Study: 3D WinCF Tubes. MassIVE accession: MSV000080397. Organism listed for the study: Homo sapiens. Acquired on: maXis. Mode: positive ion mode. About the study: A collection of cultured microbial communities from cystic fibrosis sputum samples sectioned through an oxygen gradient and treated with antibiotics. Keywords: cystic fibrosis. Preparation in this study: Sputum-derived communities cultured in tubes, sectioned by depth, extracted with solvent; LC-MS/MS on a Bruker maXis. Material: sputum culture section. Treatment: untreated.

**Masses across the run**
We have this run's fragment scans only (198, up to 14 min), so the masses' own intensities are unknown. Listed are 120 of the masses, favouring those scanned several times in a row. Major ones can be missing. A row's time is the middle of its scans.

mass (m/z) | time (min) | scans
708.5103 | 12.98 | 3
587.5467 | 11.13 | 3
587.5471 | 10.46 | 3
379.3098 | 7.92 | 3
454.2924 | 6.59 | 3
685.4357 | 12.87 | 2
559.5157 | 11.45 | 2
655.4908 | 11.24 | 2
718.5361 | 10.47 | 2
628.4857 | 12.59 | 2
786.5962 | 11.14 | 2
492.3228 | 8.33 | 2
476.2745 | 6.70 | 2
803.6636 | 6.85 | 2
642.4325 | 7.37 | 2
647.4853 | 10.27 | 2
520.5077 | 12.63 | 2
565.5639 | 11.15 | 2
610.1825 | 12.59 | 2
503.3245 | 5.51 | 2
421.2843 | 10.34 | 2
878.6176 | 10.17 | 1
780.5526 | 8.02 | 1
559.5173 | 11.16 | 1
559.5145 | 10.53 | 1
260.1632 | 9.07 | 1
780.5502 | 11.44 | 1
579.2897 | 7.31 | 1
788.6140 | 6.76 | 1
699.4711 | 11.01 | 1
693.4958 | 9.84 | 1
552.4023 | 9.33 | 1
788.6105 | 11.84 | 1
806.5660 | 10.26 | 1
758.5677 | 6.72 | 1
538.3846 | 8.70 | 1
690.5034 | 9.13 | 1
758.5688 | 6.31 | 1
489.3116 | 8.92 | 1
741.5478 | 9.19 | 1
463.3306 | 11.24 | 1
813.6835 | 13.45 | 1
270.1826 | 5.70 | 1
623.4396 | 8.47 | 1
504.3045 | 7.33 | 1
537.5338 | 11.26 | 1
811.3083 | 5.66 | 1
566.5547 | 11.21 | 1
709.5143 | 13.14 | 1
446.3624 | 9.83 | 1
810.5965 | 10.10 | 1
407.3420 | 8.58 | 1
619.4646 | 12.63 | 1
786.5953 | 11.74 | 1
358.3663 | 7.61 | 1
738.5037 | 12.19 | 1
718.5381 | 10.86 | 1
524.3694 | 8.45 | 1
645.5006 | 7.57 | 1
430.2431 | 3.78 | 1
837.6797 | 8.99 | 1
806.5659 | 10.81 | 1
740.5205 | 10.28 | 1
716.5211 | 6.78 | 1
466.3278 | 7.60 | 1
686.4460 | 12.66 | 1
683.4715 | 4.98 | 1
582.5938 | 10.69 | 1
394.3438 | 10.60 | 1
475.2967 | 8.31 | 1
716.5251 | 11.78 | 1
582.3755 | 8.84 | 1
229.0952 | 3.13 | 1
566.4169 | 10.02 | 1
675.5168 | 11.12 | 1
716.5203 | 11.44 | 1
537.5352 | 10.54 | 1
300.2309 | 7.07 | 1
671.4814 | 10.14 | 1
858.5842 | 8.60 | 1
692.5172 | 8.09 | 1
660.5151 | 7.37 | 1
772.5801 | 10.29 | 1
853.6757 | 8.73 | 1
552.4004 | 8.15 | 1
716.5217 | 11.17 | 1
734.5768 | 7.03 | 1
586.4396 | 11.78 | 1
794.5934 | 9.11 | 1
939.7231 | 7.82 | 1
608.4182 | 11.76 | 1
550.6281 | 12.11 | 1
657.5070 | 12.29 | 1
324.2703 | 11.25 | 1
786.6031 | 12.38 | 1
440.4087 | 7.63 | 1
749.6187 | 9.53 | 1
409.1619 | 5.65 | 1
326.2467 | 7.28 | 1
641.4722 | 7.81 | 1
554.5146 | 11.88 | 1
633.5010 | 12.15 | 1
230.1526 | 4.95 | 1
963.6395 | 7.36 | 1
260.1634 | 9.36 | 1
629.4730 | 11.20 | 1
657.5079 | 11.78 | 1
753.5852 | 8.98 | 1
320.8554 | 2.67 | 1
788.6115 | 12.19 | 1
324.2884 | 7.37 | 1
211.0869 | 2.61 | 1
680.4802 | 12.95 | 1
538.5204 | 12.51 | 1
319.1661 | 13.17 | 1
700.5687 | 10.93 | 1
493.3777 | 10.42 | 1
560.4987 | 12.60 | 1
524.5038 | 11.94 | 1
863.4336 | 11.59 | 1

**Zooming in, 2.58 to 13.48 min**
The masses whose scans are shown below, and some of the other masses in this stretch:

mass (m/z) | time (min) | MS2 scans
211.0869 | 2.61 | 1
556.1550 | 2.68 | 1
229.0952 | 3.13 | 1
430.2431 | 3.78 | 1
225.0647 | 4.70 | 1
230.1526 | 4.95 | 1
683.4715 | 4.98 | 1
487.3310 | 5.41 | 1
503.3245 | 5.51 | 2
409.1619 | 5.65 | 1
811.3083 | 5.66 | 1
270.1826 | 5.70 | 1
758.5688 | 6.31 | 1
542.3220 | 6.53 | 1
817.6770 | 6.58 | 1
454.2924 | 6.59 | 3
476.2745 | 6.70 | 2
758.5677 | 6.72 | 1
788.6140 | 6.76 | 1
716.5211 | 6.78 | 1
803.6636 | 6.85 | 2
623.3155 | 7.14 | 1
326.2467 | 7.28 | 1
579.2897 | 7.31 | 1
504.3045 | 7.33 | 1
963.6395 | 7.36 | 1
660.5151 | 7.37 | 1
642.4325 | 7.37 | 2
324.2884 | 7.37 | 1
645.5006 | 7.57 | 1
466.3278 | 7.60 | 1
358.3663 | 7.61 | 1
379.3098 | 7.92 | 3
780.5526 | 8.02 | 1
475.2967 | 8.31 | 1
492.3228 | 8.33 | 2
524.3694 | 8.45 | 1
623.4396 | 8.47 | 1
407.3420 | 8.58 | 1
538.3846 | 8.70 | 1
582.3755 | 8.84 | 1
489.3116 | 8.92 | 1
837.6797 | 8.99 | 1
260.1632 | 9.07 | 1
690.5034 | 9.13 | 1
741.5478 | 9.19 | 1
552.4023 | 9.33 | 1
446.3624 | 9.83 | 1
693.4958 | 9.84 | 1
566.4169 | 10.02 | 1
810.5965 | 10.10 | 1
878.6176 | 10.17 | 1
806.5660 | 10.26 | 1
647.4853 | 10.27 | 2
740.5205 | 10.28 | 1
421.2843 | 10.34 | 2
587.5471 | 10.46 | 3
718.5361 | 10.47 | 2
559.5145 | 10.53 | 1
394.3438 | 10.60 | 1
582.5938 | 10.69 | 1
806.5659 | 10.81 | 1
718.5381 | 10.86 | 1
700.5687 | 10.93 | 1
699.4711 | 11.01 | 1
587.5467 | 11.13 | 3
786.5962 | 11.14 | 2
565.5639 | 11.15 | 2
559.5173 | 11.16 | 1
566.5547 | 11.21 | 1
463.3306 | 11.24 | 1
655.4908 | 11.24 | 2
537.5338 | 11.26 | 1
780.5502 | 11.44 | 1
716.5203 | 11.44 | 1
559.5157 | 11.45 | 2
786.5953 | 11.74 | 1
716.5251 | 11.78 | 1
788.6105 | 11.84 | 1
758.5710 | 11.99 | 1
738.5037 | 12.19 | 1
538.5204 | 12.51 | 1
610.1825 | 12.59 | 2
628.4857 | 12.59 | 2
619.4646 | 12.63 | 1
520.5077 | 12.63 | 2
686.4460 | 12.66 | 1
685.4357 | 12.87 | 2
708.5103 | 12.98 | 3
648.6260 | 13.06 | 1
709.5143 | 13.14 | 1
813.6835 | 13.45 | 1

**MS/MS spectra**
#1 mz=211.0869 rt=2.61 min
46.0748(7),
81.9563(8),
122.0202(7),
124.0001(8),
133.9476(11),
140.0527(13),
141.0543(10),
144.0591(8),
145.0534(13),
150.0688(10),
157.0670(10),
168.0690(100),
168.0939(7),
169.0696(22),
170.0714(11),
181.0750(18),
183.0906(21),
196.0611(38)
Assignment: Ion C13H11N2O+, likely [M+H]+ of C13H10N2O; structure open.
Peak formulas, by exact mass:
  181.0750 C12H9N2+ (loss of CH2O)
  183.0906 C12H11N2+ (loss of CO)
Candidates for C13H10N2O [M+H]+, with the chance of each:
  2-Methoxyphenazine, COc1ccc2nc3ccccc3nc2c1, p=14%
  Pyocyanin, C[n+]1c2ccccc2nc2c([O-])cccc21, p=11%
  none of these, p=75%

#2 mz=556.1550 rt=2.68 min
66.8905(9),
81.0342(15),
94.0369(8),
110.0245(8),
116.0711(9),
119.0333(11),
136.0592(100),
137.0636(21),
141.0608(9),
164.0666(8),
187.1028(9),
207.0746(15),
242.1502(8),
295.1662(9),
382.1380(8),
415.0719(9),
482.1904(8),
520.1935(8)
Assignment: Tentative composition C20H27N7O10P+.
Peak formulas, by exact mass:
  81.0342 C5H5O+
  110.0245 C5H4NO2+
  116.0711 C5H10NO2+
  119.0333 C4H7O4+
  136.0592 C4H10NO4+
  415.0719 C13H16N6O8P+
Candidates for C20H26N7O10P [M+H]+, with the chance of each:
  Cc1cn(C2CC(OP(=O)(O)OCC3OC(n4cnc5c(N)ncnc54)CC3O)C(CO)O2)c(=O)[nH]c1=O, p=38%
  none of these, p=62%

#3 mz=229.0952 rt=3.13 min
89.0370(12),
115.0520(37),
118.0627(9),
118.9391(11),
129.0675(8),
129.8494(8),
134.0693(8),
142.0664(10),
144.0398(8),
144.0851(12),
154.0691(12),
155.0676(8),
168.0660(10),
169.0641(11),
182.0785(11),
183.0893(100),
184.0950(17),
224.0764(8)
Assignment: Tentative composition C13H13N2O2+. A better scan would help confirm this.

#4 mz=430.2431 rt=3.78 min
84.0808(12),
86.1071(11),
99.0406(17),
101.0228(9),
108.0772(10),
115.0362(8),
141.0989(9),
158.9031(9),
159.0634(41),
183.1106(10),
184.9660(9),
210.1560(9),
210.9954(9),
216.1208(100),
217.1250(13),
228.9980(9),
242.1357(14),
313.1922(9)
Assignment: Tentative composition C21H36NO8+. A better scan would help confirm this.
Peak formulas, by exact mass:
  84.0808 C5H10N+
  101.0228 C4H5O3+
  159.0634 C7H11O4+
  216.1208 C10H18NO4+
  228.9980 C8H5O8+
  242.1357 C12H20NO4+

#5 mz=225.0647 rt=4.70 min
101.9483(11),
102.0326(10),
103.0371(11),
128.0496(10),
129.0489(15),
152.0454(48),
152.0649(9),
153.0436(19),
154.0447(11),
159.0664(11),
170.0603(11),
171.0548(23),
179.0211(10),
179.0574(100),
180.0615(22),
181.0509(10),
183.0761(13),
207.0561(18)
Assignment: Tentatively phenazine-1-carboxylic acid, O=C(O)c1cccc2nc3ccccc3nc12 (C13H8N2O2, [M+H]+).

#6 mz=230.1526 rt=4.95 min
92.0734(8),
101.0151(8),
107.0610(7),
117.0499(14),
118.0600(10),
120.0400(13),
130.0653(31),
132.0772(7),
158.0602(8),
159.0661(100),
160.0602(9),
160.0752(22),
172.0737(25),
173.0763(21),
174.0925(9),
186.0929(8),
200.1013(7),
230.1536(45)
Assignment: Ion C15H20NO+, likely [M+H]+ of C15H19NO; structure open. Likely class: Quinolines and derivatives.
Peak formulas, by exact mass:
  130.0653 C9H8N+
  158.0602 C10H8NO+ (loss of C5H12)
  160.0752 C10H10NO+ (loss of C5H10)
  172.0737 C11H10NO+ (loss of C4H10)
  230.1536 precursor
Candidates for C15H19NO [M+H]+, with the chance of each:
  2-hexyl-1H-quinolin-4-one, CCCCCCc1cc(=O)c2ccccc2[nH]1 (in silico), p=11%
  2-(2,3-dimethylbutyl)quinoline-4-one, CC(C)C(C)Cc1cc(=O)c2ccccc2[nH]1, p=3%
  none of these, p=86%

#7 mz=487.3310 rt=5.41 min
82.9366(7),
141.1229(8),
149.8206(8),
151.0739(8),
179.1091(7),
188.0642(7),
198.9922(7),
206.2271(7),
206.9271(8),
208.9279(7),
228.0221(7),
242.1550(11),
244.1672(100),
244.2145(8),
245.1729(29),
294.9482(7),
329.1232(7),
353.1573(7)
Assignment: Tentative composition C32H43N2O2+.
Peak formulas, by exact mass:
  151.0739 C9H11O2+
  242.1550 C16H20NO+
  244.1672 C16H22NO+

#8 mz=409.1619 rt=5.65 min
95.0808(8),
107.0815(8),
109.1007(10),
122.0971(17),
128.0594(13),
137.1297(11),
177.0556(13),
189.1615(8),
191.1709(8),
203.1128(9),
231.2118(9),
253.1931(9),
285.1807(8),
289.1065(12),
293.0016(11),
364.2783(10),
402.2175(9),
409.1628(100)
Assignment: Tentative composition C22H26NaO6+.

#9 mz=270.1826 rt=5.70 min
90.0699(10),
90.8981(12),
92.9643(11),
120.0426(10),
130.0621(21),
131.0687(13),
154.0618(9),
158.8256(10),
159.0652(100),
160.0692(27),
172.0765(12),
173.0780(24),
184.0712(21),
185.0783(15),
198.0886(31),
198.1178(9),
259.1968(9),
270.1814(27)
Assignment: The ion is C18H24NO+. A better scan would help confirm this. Some main peaks are unassigned, so the spectrum may be mixed.

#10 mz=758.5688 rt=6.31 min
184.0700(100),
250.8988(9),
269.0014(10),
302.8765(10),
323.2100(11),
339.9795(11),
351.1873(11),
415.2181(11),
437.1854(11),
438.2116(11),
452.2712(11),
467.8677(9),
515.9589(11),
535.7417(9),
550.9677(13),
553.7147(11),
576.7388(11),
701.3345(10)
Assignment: The ion is C42H81NO8P+.

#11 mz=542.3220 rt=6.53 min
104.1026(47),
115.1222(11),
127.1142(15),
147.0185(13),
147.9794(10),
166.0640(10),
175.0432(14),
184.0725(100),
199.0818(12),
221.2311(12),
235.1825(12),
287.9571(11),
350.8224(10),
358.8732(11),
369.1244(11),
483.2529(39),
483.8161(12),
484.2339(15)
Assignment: Tentative composition C28H49NO7P+.

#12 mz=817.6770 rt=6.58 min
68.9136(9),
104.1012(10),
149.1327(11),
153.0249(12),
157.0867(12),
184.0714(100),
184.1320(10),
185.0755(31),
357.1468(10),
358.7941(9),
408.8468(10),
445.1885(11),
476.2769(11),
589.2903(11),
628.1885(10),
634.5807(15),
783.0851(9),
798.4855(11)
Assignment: Tentatively the lipid PC O-38:2 (C46H90NO7P, [M+NH4]+).
Peak formulas, by exact mass:
  149.1327 C11H17+
  157.0867 C8H13O3+
  184.1320 C10H18NO2+

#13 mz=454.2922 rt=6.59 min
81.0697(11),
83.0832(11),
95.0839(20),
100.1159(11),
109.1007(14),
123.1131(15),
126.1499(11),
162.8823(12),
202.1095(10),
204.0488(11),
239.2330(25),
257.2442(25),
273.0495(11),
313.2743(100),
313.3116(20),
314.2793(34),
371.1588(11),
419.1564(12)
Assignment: Fragments are those of a lysophosphatidylethanolamine. Mass fits LPE 16:0, C21H44NO7P, as [M+H]+. Branching and the place of the chain on the backbone are not determined.
Peak formulas, by exact mass:
  81.0697 C6H9+
  95.0839 C7H11+
  109.1007 C8H13+
  313.2743 C19H37O3+
  313.3116 C20H41O2+

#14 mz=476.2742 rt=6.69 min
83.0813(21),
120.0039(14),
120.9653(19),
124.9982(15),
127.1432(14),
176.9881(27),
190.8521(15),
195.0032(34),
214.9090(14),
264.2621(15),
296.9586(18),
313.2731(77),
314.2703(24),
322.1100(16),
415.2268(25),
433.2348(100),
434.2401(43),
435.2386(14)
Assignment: Tentatively the lipid LPE 16:0 (C21H44NO7P, [M+Na]+).
Peak formulas, by exact mass:
  313.2731 C19H37O3+
  314.2703 C18H36NO3+
  433.2348 C19H39NaO7P+ (loss of C2H5N)

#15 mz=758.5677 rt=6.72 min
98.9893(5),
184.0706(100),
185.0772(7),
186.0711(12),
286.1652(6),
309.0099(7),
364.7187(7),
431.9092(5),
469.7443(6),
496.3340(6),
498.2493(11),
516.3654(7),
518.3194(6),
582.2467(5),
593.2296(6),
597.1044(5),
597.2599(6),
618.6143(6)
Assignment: Fragments are those of a phosphatidylcholine. Mass fits PC 34:2, C42H80NO8P, as [M+H]+. Only the total of carbons and double bonds is known.
Peak formulas, by exact mass:
  286.1652 C14H24NO5+
  496.3340 C24H51NO7P+
  516.3654 C24H55NO8P+
  518.3194 C26H49NO7P+
  618.6143 C41H80NO2+

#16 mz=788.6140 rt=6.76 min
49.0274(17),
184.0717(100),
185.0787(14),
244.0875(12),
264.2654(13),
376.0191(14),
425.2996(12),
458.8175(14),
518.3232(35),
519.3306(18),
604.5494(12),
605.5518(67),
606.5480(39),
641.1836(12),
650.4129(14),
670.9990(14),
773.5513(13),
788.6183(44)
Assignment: Fragments are those of a phosphatidylcholine. Mass fits PC 36:1, C44H86NO8P, as [M+H]+.
Peak formulas, by exact mass:
  49.0274 CH5O2+
  185.0787 C9H13O4+
  264.2654 C18H34N+
  425.2996 C21H46O6P+
  518.3232 C26H49NO7P+
  605.5518 C39H73O4+
  788.6183 precursor

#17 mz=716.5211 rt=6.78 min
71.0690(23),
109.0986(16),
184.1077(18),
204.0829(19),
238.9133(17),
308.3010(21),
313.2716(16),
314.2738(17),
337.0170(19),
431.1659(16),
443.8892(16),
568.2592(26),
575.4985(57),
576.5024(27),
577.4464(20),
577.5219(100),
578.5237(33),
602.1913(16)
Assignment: Tentative composition C39H75NO8P+.

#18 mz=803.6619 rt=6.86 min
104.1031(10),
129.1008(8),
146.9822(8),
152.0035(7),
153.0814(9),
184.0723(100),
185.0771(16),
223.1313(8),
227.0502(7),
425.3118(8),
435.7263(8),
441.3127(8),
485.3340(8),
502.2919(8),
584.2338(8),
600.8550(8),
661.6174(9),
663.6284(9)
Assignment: Likely the lipid SM 40:1;O3 (C45H91N2O7P, [M+H]+).
Peak formulas, by exact mass:
  129.1008 C6H13N2O+
  223.1313 C13H19O3+
  485.3340 C22H50N2O7P+

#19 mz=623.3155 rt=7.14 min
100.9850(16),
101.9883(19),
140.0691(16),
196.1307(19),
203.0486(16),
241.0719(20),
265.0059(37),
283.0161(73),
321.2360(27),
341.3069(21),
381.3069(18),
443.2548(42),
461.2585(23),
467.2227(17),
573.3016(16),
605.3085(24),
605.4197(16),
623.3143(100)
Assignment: The ion is C27H53NaO12P+. A better scan would help confirm this.

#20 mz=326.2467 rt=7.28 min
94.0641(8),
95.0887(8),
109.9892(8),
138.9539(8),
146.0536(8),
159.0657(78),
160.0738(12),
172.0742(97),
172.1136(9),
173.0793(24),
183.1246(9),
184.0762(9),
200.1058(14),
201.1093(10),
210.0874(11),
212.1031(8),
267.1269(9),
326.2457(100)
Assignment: Ion C22H32NO+, likely [M+H]+ of C22H31NO; structure open.

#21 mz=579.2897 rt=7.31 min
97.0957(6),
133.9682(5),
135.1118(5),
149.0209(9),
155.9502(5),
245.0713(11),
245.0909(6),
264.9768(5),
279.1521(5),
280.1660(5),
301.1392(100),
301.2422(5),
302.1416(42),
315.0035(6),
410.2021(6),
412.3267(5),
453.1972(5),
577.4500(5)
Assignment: Tentative composition C32H44NaO8+. A better scan would help confirm this.
Peak formulas, by exact mass:
  149.0209 C6H6NaO3+
  245.0909 C16H14NaO+
  301.1392 C16H22NaO4+

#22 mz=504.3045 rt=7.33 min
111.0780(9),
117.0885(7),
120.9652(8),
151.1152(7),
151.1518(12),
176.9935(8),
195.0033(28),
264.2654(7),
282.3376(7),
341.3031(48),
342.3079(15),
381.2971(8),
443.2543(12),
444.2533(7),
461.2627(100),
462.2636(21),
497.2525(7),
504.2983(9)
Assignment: Tentatively the lipid LPE 18:0 (C23H48NO7P, [M+Na]+).
Peak formulas, by exact mass:
  111.0780 C5H12NaO+
  341.3031 C21H41O3+
  381.2971 C21H42NaO4+
  443.2543 C21H41NaO6P+ (loss of C2H7NO)
  461.2627 C21H43NaO7P+ (loss of C2H5N)
  504.2983 precursor

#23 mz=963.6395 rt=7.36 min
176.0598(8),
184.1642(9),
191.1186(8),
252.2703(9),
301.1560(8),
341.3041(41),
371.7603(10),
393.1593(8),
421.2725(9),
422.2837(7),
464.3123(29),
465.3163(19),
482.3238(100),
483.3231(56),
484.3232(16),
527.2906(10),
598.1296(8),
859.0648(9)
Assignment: Elutes with scan 22, and the two masses fit one molecule, C23H48NO7P, as [M+Na]+ there and [2M+H]+ here. That would make the ion C46H97N2O14P2+.
Peak formulas, by exact mass:
  176.0598 C3H16NO3P2+

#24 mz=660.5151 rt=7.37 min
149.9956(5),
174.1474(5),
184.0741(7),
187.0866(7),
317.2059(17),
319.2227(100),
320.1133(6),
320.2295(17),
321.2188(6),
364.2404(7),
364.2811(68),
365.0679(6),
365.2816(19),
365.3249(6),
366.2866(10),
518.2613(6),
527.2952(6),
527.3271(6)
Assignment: Tentative composition C40H70NO6+. A better scan would help confirm this. Some main peaks are unassigned, so the spectrum may be mixed.

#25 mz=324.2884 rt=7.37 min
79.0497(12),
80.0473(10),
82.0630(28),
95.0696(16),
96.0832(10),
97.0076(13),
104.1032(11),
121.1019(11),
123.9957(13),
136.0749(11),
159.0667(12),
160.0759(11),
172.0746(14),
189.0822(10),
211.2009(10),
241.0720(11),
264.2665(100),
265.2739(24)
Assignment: Tentative composition C20H38NO2+.

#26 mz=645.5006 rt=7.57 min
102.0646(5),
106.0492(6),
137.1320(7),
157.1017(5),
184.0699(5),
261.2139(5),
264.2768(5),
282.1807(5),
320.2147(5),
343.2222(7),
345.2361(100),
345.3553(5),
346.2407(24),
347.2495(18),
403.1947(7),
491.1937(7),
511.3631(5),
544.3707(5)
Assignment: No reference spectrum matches. No formula scored well. By mass alone: 157.1017 C12H13+, 137.1320 C10H17+, 106.0492 C3H8NO3+, 102.0646 C3H8N3O+.

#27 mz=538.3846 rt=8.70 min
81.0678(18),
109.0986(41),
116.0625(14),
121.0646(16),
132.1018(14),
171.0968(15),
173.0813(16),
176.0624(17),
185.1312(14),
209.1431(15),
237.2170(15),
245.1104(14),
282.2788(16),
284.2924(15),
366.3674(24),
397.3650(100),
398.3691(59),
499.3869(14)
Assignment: Tentative composition C27H57NO7P+. Likely class: Glycerophospholipids.
Peak formulas, by exact mass:
  121.0646 C8H9O+
  132.1018 C6H14NO2+
  173.0813 C8H13O4+
  185.1312 C14H17+
  282.2788 C18H36NO+
  284.2924 C18H38NO+
  397.3650 C25H49O3+

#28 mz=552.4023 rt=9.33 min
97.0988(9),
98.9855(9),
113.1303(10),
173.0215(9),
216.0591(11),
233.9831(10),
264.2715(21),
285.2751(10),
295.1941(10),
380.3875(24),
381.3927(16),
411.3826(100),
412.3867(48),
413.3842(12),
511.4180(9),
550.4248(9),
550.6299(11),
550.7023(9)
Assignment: Lipid: LPE 23:0 (C28H58NO7P, [M+H]+).
Peak formulas, by exact mass:
  380.3875 C25H50NO+
  411.3826 C26H51O3+

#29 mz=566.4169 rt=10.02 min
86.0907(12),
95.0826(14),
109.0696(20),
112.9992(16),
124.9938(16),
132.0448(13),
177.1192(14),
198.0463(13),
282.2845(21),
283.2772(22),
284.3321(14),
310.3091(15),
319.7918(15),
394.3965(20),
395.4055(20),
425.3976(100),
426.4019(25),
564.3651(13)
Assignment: lysophosphatidylethanolamine; LPE 24:0; C29H60NO7P; [M+H]+. Branching and the place of the chain on the backbone are not determined.
Peak formulas, by exact mass:
  112.9992 CH6O4P+
  132.0448 C8H6NO+
  284.3321 C19H42N+
  310.3091 C20H40NO+
  425.3976 C27H53O3+

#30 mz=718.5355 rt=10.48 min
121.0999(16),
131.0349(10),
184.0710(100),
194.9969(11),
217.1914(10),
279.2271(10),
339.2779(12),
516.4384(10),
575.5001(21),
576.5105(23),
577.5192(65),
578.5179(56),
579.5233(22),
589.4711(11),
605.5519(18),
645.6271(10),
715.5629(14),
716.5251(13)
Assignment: The ion is C39H77NO8P+. Likely class: Glycerophospholipids.
Peak formulas, by exact mass:
  121.0999 C9H13+
  575.5001 C37H67O4+
  576.5105 C33H71NO4P+
  577.5192 C37H69O4+
  589.4711 C37H66O3P+

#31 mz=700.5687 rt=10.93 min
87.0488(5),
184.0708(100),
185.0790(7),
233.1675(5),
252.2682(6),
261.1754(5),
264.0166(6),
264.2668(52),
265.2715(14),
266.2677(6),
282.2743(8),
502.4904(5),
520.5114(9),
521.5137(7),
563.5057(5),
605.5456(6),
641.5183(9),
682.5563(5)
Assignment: Fragments are those of a hexosylceramide. Mass fits HexCer 18:1;O2/16:0, C40H77NO8, as [M+H]+. Double-bond positions are not determined.
Peak formulas, by exact mass:
  185.0790 C9H13O4+
  252.2682 C17H34N+
  264.2668 C18H34N+
  520.5114 C34H66NO2+
  605.5456 C39H73O4+ (loss of CH5NO4)
  682.5563 C40H76NO7+ (loss of H2O)

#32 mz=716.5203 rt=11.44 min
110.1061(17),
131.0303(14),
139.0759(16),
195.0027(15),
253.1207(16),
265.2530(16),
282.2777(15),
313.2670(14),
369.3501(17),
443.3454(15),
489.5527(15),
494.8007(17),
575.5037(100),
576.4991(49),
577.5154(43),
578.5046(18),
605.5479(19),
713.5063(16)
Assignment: The ion is C39H75NO8P+. Likely class: Glycerophospholipids.
Peak formulas, by exact mass:
  139.0759 C8H11O2+
  265.2530 C18H33O+
  282.2777 C18H36NO+
  369.3501 C27H45+
  575.5037 C37H67O4+
  576.4991 C36H66NO4+
  577.5154 C37H69O4+

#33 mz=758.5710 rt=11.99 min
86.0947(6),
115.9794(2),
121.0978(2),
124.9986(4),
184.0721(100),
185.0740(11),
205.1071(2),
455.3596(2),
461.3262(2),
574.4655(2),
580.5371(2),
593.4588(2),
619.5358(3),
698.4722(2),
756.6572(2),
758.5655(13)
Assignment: Lipid: PC 34:2 (C42H80NO8P, [M+H]+).
Peak formulas, by exact mass:
  86.0947 C5H12N+
  758.5655 precursor

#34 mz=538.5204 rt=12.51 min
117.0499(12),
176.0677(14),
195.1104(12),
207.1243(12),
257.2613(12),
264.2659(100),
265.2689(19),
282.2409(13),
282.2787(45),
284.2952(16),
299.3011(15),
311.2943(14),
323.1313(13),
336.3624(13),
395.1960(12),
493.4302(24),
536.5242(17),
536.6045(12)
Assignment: Level 3: Cer 18:1;O2/16:0 | C34H67NO3 | [M+H]+. Double-bond positions are not determined.
Peak formulas, by exact mass:
  264.2659 C18H34N+
  282.2409 C17H32NO2+
  282.2787 C18H36NO+
  284.2952 C18H38NO+
  311.2943 C20H39O2+
  336.3624 C23H46N+

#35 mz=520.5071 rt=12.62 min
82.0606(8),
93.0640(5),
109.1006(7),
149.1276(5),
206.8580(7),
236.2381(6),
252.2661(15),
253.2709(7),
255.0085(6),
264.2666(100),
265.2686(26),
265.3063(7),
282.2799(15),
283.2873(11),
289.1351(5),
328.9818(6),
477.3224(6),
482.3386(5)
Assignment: ceramide; Cer 18:1;O2/16:0; C34H67NO3; [M+H-H2O]+.
Peak formulas, by exact mass:
  109.1006 C8H13+
  236.2381 C16H30N+
  252.2661 C17H34N+
  264.2666 C18H34N+
  282.2799 C18H36NO+

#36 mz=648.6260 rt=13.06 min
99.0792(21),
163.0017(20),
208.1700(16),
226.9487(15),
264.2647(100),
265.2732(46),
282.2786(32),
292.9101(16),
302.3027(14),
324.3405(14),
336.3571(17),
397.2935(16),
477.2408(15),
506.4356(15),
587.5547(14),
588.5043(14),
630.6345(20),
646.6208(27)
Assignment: ceramide; Cer 18:1;O2/24:1; C42H81NO3; [M+H]+. Double-bond positions are not determined.
Peak formulas, by exact mass:
  99.0792 C6H11O+
  208.1700 C13H22NO+
  282.2786 C18H36NO+
  302.3027 C18H40NO2+

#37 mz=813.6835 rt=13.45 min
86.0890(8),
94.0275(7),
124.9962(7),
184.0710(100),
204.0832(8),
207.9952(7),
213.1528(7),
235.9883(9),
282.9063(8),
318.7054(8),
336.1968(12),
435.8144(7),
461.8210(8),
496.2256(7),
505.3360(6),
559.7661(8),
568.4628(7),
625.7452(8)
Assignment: Level 3: SM 42:2;O2 | C47H93N2O6P | [M+H]+.
Peak formulas, by exact mass:
  94.0275 C5H4NO+
  505.3360 C25H50N2O6P+

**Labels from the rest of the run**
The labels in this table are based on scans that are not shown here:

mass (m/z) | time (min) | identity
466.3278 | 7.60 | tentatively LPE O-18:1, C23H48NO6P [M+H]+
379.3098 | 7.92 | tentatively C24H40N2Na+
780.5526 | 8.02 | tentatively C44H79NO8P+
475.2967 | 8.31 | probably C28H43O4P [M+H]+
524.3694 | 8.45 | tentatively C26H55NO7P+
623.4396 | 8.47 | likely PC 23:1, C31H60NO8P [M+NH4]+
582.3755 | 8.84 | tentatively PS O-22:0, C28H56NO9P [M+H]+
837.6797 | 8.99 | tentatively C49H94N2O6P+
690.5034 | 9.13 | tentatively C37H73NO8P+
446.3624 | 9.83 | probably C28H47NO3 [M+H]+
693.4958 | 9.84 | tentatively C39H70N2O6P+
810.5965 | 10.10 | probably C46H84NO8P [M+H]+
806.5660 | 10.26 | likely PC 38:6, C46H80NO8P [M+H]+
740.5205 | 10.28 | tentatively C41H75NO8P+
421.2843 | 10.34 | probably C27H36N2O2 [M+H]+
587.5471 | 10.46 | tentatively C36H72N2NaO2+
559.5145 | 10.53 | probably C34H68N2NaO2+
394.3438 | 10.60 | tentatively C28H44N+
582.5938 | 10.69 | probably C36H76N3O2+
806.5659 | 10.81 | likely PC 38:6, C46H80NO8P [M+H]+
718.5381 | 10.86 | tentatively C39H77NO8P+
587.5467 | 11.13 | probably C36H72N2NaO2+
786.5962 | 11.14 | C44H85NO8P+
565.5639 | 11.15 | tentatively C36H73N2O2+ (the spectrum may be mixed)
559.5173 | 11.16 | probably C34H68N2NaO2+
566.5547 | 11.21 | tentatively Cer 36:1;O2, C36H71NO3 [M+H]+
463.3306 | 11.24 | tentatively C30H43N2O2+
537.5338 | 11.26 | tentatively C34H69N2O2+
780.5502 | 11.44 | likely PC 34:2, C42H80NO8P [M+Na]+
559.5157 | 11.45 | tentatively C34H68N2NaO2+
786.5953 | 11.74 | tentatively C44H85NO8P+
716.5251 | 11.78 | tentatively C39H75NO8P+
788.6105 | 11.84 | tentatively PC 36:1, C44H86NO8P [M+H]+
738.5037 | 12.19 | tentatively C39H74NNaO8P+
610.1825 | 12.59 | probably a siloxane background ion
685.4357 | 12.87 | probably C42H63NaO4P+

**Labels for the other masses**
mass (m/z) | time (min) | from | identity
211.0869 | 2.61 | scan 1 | probably C13H10N2O [M+H]+
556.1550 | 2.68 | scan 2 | tentatively C20H27N7O10P+
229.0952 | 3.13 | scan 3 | tentatively C13H13N2O2+
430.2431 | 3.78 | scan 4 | tentatively C21H36NO8+
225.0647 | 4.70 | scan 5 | tentatively phenazine-1-carboxylic acid, C13H8N2O2 [M+H]+
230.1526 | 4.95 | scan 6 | probably C15H19NO [M+H]+
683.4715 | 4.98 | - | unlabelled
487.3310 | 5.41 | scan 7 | tentatively C32H43N2O2+
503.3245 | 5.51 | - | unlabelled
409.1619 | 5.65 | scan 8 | tentatively C22H26NaO6+
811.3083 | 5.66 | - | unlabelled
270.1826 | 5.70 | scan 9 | probably C18H24NO+ (the spectrum may be mixed)
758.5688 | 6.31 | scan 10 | probably C42H81NO8P+
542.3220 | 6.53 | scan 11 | tentatively C28H49NO7P+
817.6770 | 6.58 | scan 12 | tentatively PC O-38:2, C46H90NO7P [M+NH4]+
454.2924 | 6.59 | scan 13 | LPE 16:0, C21H44NO7P [M+H]+
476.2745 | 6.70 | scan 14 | tentatively LPE 16:0, C21H44NO7P [M+Na]+
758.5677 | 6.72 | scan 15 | PC 34:2, C42H80NO8P [M+H]+
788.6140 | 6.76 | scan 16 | PC 36:1, C44H86NO8P [M+H]+
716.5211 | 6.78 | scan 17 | tentatively C39H75NO8P+
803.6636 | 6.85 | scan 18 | likely SM 40:1;O3, C45H91N2O7P [M+H]+
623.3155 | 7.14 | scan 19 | probably C27H53NaO12P+
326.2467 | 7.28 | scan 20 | probably C22H31NO [M+H]+
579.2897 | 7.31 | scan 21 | tentatively C32H44NaO8+
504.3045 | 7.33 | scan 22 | tentatively LPE 18:0, C23H48NO7P [M+Na]+
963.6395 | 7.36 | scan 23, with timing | probably [2M+H]+ of the molecule that gives 504.3045 (tentatively LPE 18:0)
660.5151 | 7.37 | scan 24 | tentatively C40H70NO6+ (the spectrum may be mixed)
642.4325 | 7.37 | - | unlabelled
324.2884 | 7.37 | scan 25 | tentatively C20H38NO2+
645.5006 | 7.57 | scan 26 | unlabelled
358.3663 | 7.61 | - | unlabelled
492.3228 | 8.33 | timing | probably [M+NH4]+ of the molecule that gives 475.2967 (C28H43O4P)
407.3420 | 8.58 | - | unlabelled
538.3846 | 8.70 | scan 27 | tentatively C27H57NO7P+
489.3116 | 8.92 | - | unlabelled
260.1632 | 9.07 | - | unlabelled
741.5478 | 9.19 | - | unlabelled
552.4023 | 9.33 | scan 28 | LPE 23:0, C28H58NO7P [M+H]+
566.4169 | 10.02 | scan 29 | LPE 24:0, C29H60NO7P [M+H]+
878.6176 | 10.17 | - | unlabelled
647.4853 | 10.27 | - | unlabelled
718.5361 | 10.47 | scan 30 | C39H77NO8P+
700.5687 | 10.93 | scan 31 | HexCer 18:1;O2/16:0, C40H77NO8 [M+H]+
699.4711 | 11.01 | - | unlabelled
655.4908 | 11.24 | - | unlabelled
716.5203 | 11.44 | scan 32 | C39H75NO8P+
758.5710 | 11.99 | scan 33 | PC 34:2, C42H80NO8P [M+H]+
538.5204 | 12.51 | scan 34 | Cer 18:1;O2/16:0, C34H67NO3 [M+H]+
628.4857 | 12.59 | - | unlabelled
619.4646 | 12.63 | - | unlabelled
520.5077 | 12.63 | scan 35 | Cer 18:1;O2/16:0, C34H67NO3 [M+H-H2O]+
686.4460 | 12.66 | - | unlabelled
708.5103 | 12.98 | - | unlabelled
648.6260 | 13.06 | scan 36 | Cer 18:1;O2/24:1, C42H81NO3 [M+H]+
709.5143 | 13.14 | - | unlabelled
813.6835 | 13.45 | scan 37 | SM 42:2;O2, C47H93N2O6P [M+H]+

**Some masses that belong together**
- At 7.33 min, 2 masses probably come from one molecule, tentatively LPE 18:0 (C23H48NO7P): 504.3045 [M+Na]+ and 963.6395 [2M+H]+.
- At 8.31 min, 2 masses probably come from one molecule, C28H43O4P: 475.2967 [M+H]+ and 492.3228 [M+NH4]+.